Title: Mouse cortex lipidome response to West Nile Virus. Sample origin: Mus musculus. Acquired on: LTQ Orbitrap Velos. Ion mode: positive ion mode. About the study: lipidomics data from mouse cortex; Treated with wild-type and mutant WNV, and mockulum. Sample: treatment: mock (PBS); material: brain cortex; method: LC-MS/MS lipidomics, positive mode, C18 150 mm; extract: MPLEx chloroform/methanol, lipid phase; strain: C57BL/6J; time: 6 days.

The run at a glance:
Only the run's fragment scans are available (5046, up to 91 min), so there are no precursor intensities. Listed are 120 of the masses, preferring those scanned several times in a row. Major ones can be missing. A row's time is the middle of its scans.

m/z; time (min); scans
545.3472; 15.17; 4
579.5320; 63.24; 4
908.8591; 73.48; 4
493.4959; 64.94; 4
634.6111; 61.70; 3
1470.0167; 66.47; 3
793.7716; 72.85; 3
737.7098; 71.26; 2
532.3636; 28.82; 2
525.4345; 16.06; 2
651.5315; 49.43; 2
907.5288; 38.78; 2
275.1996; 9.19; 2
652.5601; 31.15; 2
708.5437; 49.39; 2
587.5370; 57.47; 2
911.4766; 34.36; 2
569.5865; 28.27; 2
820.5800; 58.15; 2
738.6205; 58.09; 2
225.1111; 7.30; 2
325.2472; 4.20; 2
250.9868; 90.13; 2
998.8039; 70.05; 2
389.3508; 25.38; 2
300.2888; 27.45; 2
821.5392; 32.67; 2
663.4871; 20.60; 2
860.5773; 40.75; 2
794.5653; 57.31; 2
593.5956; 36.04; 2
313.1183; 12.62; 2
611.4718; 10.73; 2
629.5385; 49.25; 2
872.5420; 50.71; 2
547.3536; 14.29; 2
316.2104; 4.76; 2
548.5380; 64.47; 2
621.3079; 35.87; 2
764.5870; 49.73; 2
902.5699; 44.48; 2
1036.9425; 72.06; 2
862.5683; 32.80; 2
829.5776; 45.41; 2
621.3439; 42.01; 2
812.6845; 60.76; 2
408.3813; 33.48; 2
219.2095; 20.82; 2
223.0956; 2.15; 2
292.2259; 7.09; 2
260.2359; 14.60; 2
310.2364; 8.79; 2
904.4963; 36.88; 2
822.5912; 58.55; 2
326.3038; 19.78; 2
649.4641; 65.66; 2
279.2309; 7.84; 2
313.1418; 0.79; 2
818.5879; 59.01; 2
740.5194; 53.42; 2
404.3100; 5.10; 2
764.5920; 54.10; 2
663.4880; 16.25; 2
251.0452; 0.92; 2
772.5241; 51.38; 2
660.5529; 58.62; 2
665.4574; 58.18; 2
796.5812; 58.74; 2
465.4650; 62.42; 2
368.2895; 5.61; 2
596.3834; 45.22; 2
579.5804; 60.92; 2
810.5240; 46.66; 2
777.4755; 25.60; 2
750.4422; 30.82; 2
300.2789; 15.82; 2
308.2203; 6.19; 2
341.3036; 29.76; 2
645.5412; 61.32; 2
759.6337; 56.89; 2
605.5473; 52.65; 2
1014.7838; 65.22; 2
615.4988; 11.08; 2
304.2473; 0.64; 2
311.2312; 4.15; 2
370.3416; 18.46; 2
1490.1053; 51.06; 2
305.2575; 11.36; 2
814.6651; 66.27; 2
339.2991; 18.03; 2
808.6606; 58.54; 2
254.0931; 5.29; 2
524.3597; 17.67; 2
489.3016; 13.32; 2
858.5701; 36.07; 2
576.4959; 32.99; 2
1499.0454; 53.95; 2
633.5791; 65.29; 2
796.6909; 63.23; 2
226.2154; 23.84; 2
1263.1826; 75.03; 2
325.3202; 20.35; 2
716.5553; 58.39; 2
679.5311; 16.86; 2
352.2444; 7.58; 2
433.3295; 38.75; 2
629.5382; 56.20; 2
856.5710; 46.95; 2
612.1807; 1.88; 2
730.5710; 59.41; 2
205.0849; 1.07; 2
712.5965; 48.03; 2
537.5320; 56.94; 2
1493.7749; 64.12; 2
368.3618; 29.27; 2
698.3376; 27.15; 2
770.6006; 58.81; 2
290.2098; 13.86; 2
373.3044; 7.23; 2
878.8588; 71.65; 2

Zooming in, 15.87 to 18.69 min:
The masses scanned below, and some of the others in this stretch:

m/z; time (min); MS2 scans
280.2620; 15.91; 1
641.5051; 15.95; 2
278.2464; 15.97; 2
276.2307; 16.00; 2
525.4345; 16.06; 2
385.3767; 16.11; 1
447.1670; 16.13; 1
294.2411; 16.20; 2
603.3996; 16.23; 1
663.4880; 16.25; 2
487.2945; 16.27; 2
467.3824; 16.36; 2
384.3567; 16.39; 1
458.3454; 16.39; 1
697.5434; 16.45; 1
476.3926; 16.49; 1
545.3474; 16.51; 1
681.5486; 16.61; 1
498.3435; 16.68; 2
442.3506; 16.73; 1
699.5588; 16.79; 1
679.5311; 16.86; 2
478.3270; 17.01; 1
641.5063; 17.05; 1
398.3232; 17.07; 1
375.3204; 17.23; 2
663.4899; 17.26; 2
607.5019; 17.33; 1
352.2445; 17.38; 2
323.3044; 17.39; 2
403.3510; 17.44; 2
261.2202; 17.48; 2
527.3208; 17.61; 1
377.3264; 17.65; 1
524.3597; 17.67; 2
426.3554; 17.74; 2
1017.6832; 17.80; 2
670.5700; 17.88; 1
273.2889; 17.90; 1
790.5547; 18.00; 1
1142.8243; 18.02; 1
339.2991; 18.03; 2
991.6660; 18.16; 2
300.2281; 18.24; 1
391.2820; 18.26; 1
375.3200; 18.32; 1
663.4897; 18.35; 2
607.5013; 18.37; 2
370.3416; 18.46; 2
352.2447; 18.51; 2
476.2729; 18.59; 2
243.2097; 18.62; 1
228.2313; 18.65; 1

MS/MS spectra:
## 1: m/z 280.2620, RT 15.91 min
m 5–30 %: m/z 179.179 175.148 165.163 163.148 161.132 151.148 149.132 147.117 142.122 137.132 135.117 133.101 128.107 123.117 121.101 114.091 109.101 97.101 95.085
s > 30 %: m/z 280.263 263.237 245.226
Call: A weak lead: FA 18:2 amide, C18H33NO, [M+H]+.
Peak formulas, by exact mass: m/z 95.085 C7H11+; m/z 97.101 C7H13+; m/z 109.101 C8H13+; m/z 114.091 C6H12NO+; m/z 121.101 C9H13+; m/z 123.117 C9H15+; m/z 128.107 C7H14NO+; m/z 133.101 C10H13+; m/z 135.117 C10H15+; m/z 137.132 C10H17+; m/z 142.122 C8H16NO+; m/z 147.117 C11H15+; m/z 149.132 C11H17+; m/z 151.148 C11H19+; m/z 163.148 C12H19+; m/z 165.163 C12H21+; m/z 179.179 C13H23+; m/z 245.226 C18H29+ loss of H2O + NH3; m/z 263.237 C18H31O+ loss of NH3; m/z 280.263 precursor

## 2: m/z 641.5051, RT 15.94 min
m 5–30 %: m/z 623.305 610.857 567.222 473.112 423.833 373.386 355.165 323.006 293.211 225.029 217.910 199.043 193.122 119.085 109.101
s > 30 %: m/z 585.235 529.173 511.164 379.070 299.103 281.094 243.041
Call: Small ions: 119.085 C9H11+, 109.101 C8H13+. No confident formula. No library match.

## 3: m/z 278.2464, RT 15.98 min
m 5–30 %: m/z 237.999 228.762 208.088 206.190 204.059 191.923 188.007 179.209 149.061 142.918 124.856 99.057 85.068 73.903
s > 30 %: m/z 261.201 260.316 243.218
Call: Composition C18H32NO+; not identified further. This scan alone may not settle the call. Some main peaks are unassigned, so the spectrum may be mixed.

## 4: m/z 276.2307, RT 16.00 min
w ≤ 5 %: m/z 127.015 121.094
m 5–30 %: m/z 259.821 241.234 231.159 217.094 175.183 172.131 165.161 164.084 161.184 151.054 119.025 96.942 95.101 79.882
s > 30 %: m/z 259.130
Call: Composition C18H30NO+; not identified further. This scan alone may not settle the call. Some main peaks are unassigned, so the spectrum may be mixed.

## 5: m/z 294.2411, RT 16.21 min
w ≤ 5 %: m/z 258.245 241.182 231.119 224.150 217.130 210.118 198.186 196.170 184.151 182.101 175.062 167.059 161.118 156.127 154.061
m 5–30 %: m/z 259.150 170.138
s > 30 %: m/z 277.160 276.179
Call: Composition C18H32NO2+; not identified further. This scan alone may not settle the call. Some main peaks are unassigned, so the spectrum may be mixed.

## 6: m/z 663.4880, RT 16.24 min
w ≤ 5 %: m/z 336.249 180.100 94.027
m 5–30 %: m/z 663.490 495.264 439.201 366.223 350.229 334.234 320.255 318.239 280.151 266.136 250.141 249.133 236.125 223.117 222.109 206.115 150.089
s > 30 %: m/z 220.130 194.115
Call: Ion formula probably C36H68N2NaO7+.
Peak formulas, by exact mass: m/z 150.089 C7H13NNaO+; m/z 180.100 C8H15NNaO2+; m/z 194.115 C9H17NNaO2+; m/z 206.115 C10H17NNaO2+; m/z 220.130 C11H19NNaO2+; m/z 223.117 C9H19O6+; m/z 236.125 C11H19NNaO3+; m/z 249.133 C11H21O6+; m/z 250.141 C12H21NNaO3+; m/z 266.136 C12H21NNaO4+; m/z 280.151 C13H23NNaO4+; m/z 318.239 C18H33NNaO2+; m/z 320.255 C18H35NNaO2+; m/z 334.234 C18H33NNaO3+; m/z 336.249 C18H35NNaO3+; m/z 350.229 C18H33NNaO4+; m/z 663.490 precursor

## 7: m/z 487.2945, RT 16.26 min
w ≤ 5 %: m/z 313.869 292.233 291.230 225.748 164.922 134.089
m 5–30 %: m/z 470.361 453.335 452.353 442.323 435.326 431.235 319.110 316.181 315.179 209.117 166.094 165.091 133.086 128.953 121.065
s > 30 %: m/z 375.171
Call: [M+H]+ of C29H43O4P; best candidate, uncertain: CC(C)(C)c1cc2c(c(C(C)(C)C)c1)OP(=O)(O)Oc1c(cc(C(C)(C)C)cc1C(C)(C)C)C2.
Chance of each structure for C29H43O4P [M+H]+: 59% CC(C)(C)c1cc2c(c(C(C)(C)C)c1)OP(=O)(O)Oc1c(cc(C(C)(C)C)cc1C(C)(C)C)C2; 41% not listed
Peak formulas, by exact mass: m/z 121.065 C8H9O+; m/z 319.110 C17H20O4P+; m/z 375.171 C21H28O4P+; m/z 431.235 C25H36O4P+ loss of C4H8

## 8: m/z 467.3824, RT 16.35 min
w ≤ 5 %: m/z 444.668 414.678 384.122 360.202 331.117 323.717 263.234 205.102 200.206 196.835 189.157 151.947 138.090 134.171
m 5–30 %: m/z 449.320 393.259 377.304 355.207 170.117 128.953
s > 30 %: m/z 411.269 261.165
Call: Ion formula probably C27H51N2O4+. This scan alone may not settle the call. Some main peaks are unassigned, so the spectrum may be mixed.

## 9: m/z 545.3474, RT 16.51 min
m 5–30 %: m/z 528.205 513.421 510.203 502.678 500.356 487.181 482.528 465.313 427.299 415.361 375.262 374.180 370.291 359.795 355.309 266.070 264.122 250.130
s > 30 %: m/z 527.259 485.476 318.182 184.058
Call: Ion formula probably C31H50N2O4P+. Another ion of the same compound would help confirm this.

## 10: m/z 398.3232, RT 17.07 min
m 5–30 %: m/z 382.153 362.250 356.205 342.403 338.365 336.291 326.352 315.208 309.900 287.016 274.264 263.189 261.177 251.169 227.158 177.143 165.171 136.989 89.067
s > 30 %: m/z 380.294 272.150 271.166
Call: Ion formula probably C23H44NO4+. This scan alone may not settle the call. Some main peaks are unassigned, so the spectrum may be mixed.

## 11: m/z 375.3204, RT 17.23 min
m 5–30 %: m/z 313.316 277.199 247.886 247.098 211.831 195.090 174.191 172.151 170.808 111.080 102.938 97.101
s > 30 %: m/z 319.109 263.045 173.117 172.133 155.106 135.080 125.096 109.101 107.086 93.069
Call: Small ions: 173.117 C9H17O3+, 172.133 C9H18NO2+, 109.101 C8H13+, 107.086 C8H11+, 97.101 C7H13+, 93.069 C7H9+. No confident formula. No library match.

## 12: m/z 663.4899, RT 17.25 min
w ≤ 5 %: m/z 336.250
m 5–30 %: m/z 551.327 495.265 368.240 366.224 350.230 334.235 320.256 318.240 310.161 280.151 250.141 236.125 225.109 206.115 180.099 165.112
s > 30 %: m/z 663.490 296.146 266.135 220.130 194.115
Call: Ion formula probably C36H68N2NaO7+.
Peak formulas, by exact mass: m/z 165.112 C7H17O4+; m/z 180.099 C8H15NNaO2+; m/z 194.115 C9H17NNaO2+; m/z 206.115 C10H17NNaO2+; m/z 220.130 C11H19NNaO2+; m/z 225.109 C10H18NaO4+; m/z 236.125 C11H19NNaO3+; m/z 250.141 C12H21NNaO3+; m/z 266.135 C12H21NNaO4+; m/z 280.151 C13H23NNaO4+; m/z 296.146 C13H23NNaO5+; m/z 310.161 C14H25NNaO5+; m/z 318.240 C18H33NNaO2+; m/z 320.256 C18H35NNaO2+; m/z 334.235 C18H33NNaO3+; m/z 350.230 C18H33NNaO4+; m/z 366.224 C18H33NNaO5+; m/z 368.240 C18H35NNaO5+; m/z 663.490 precursor

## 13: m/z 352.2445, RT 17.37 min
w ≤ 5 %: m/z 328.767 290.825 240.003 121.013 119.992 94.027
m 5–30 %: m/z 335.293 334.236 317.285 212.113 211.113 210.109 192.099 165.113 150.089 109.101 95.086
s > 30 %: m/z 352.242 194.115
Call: Mass differences fit H2O to 334.236. Small ions: 109.101 C8H13+, 95.086 C7H11+. No confident formula. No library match.

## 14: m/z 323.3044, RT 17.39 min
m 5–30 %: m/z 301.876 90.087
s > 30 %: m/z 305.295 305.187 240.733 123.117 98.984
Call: Composition C20H39N2O+; not identified further.

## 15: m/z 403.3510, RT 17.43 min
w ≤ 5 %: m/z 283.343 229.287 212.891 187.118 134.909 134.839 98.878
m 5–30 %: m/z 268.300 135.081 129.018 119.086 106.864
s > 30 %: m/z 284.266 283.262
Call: Small ions: 135.081 C9H11O+, 129.018 C5H5O4+, 119.086 C9H11+. No confident formula. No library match.

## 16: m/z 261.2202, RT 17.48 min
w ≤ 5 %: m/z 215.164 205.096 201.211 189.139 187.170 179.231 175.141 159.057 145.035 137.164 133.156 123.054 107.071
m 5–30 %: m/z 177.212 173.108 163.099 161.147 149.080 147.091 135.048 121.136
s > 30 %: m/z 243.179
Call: Composition C18H29O+; not identified further. This scan alone may not settle the call. Some main peaks are unassigned, so the spectrum may be mixed.

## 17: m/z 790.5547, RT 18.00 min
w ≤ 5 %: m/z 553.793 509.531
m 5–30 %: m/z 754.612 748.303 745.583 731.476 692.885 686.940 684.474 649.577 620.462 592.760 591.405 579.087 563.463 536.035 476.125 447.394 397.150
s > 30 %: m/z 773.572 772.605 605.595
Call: Composition C42H81NO10P+; not identified further. This scan alone may not settle the call. Some main peaks are unassigned, so the spectrum may be mixed.

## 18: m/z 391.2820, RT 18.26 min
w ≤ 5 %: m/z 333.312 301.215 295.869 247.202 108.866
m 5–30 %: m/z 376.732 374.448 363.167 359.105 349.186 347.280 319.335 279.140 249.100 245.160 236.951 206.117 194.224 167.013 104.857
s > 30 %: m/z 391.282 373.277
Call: Ion formula probably C24H39O4+.

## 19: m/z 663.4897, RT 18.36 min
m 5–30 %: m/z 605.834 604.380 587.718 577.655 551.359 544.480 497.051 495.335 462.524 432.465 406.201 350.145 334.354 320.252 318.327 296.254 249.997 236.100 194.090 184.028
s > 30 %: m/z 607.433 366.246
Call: Ion formula probably C36H68N2NaO7+. Another ion of the same compound would help confirm this.

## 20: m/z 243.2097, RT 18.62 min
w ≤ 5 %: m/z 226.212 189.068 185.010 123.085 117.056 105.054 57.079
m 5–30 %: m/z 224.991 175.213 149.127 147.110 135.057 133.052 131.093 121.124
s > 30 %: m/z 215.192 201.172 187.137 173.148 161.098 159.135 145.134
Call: Composition C18H27+; not identified further. This scan alone may not settle the call. Some main peaks are unassigned, so the spectrum may be mixed.

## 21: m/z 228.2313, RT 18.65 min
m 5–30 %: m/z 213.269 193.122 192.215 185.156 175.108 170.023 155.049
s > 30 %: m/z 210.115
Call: Ion formula probably C14H30NO+. This scan alone may not settle the call. Some main peaks are unassigned, so the spectrum may be mixed.

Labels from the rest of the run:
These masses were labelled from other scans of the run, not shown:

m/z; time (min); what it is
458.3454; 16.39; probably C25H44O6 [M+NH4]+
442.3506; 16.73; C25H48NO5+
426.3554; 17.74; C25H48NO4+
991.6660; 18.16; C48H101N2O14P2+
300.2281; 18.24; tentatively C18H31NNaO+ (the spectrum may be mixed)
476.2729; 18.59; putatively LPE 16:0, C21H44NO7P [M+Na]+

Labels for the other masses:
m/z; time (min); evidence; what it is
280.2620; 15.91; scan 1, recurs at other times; tentatively FA 18:2 amide, C18H33NO [M+H]+ (perhaps background, or a peak's tail)
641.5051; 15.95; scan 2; unassigned
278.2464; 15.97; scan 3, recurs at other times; probably C18H32NO+ (the spectrum may be mixed) (perhaps background, or a peak's tail)
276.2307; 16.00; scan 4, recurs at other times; probably C18H30NO+ (the spectrum may be mixed) (perhaps background, or a peak's tail)
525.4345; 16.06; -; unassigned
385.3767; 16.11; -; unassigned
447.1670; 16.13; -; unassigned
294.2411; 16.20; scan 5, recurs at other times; probably C18H32NO2+ (the spectrum may be mixed) (perhaps background, or a peak's tail)
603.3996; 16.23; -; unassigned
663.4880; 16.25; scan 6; tentatively C36H68N2NaO7+
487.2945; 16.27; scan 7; tentatively CC(C)(C)c1cc2c(c(C(C)(C)C)c1)OP(=O)(O)Oc1c(cc(C(C)(C)C)cc1C(C)(C)C)C2, C29H43O4P [M+H]+, usually a lab contaminant
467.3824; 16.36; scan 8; tentatively C27H51N2O4+ (the spectrum may be mixed)
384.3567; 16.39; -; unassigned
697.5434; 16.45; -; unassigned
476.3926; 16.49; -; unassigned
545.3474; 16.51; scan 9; tentatively C31H50N2O4P+
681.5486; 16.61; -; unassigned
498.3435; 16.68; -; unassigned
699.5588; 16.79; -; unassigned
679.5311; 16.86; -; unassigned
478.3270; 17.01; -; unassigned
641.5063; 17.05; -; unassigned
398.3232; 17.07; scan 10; tentatively C23H44NO4+ (the spectrum may be mixed)
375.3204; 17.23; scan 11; unassigned
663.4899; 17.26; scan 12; tentatively C36H68N2NaO7+
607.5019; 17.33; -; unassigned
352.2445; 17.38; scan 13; unassigned
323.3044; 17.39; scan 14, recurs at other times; probably C20H39N2O+ (perhaps background, or a peak's tail)
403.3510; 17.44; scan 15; unassigned
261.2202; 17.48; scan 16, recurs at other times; probably C18H29O+ (the spectrum may be mixed) (perhaps background, or a peak's tail)
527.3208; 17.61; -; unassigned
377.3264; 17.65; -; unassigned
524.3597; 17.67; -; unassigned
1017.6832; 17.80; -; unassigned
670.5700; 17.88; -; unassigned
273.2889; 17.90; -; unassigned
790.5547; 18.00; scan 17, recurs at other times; probably C42H81NO10P+ (the spectrum may be mixed) (perhaps background, or a peak's tail)
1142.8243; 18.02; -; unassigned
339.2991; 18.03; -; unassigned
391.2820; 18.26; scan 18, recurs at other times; tentatively C24H39O4+ (perhaps background, or a peak's tail)
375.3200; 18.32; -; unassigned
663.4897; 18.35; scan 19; tentatively C36H68N2NaO7+
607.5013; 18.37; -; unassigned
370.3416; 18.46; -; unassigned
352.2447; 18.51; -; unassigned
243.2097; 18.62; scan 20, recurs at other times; probably C18H27+ (the spectrum may be mixed) (perhaps background, or a peak's tail)
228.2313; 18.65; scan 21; tentatively C14H30NO+ (the spectrum may be mixed)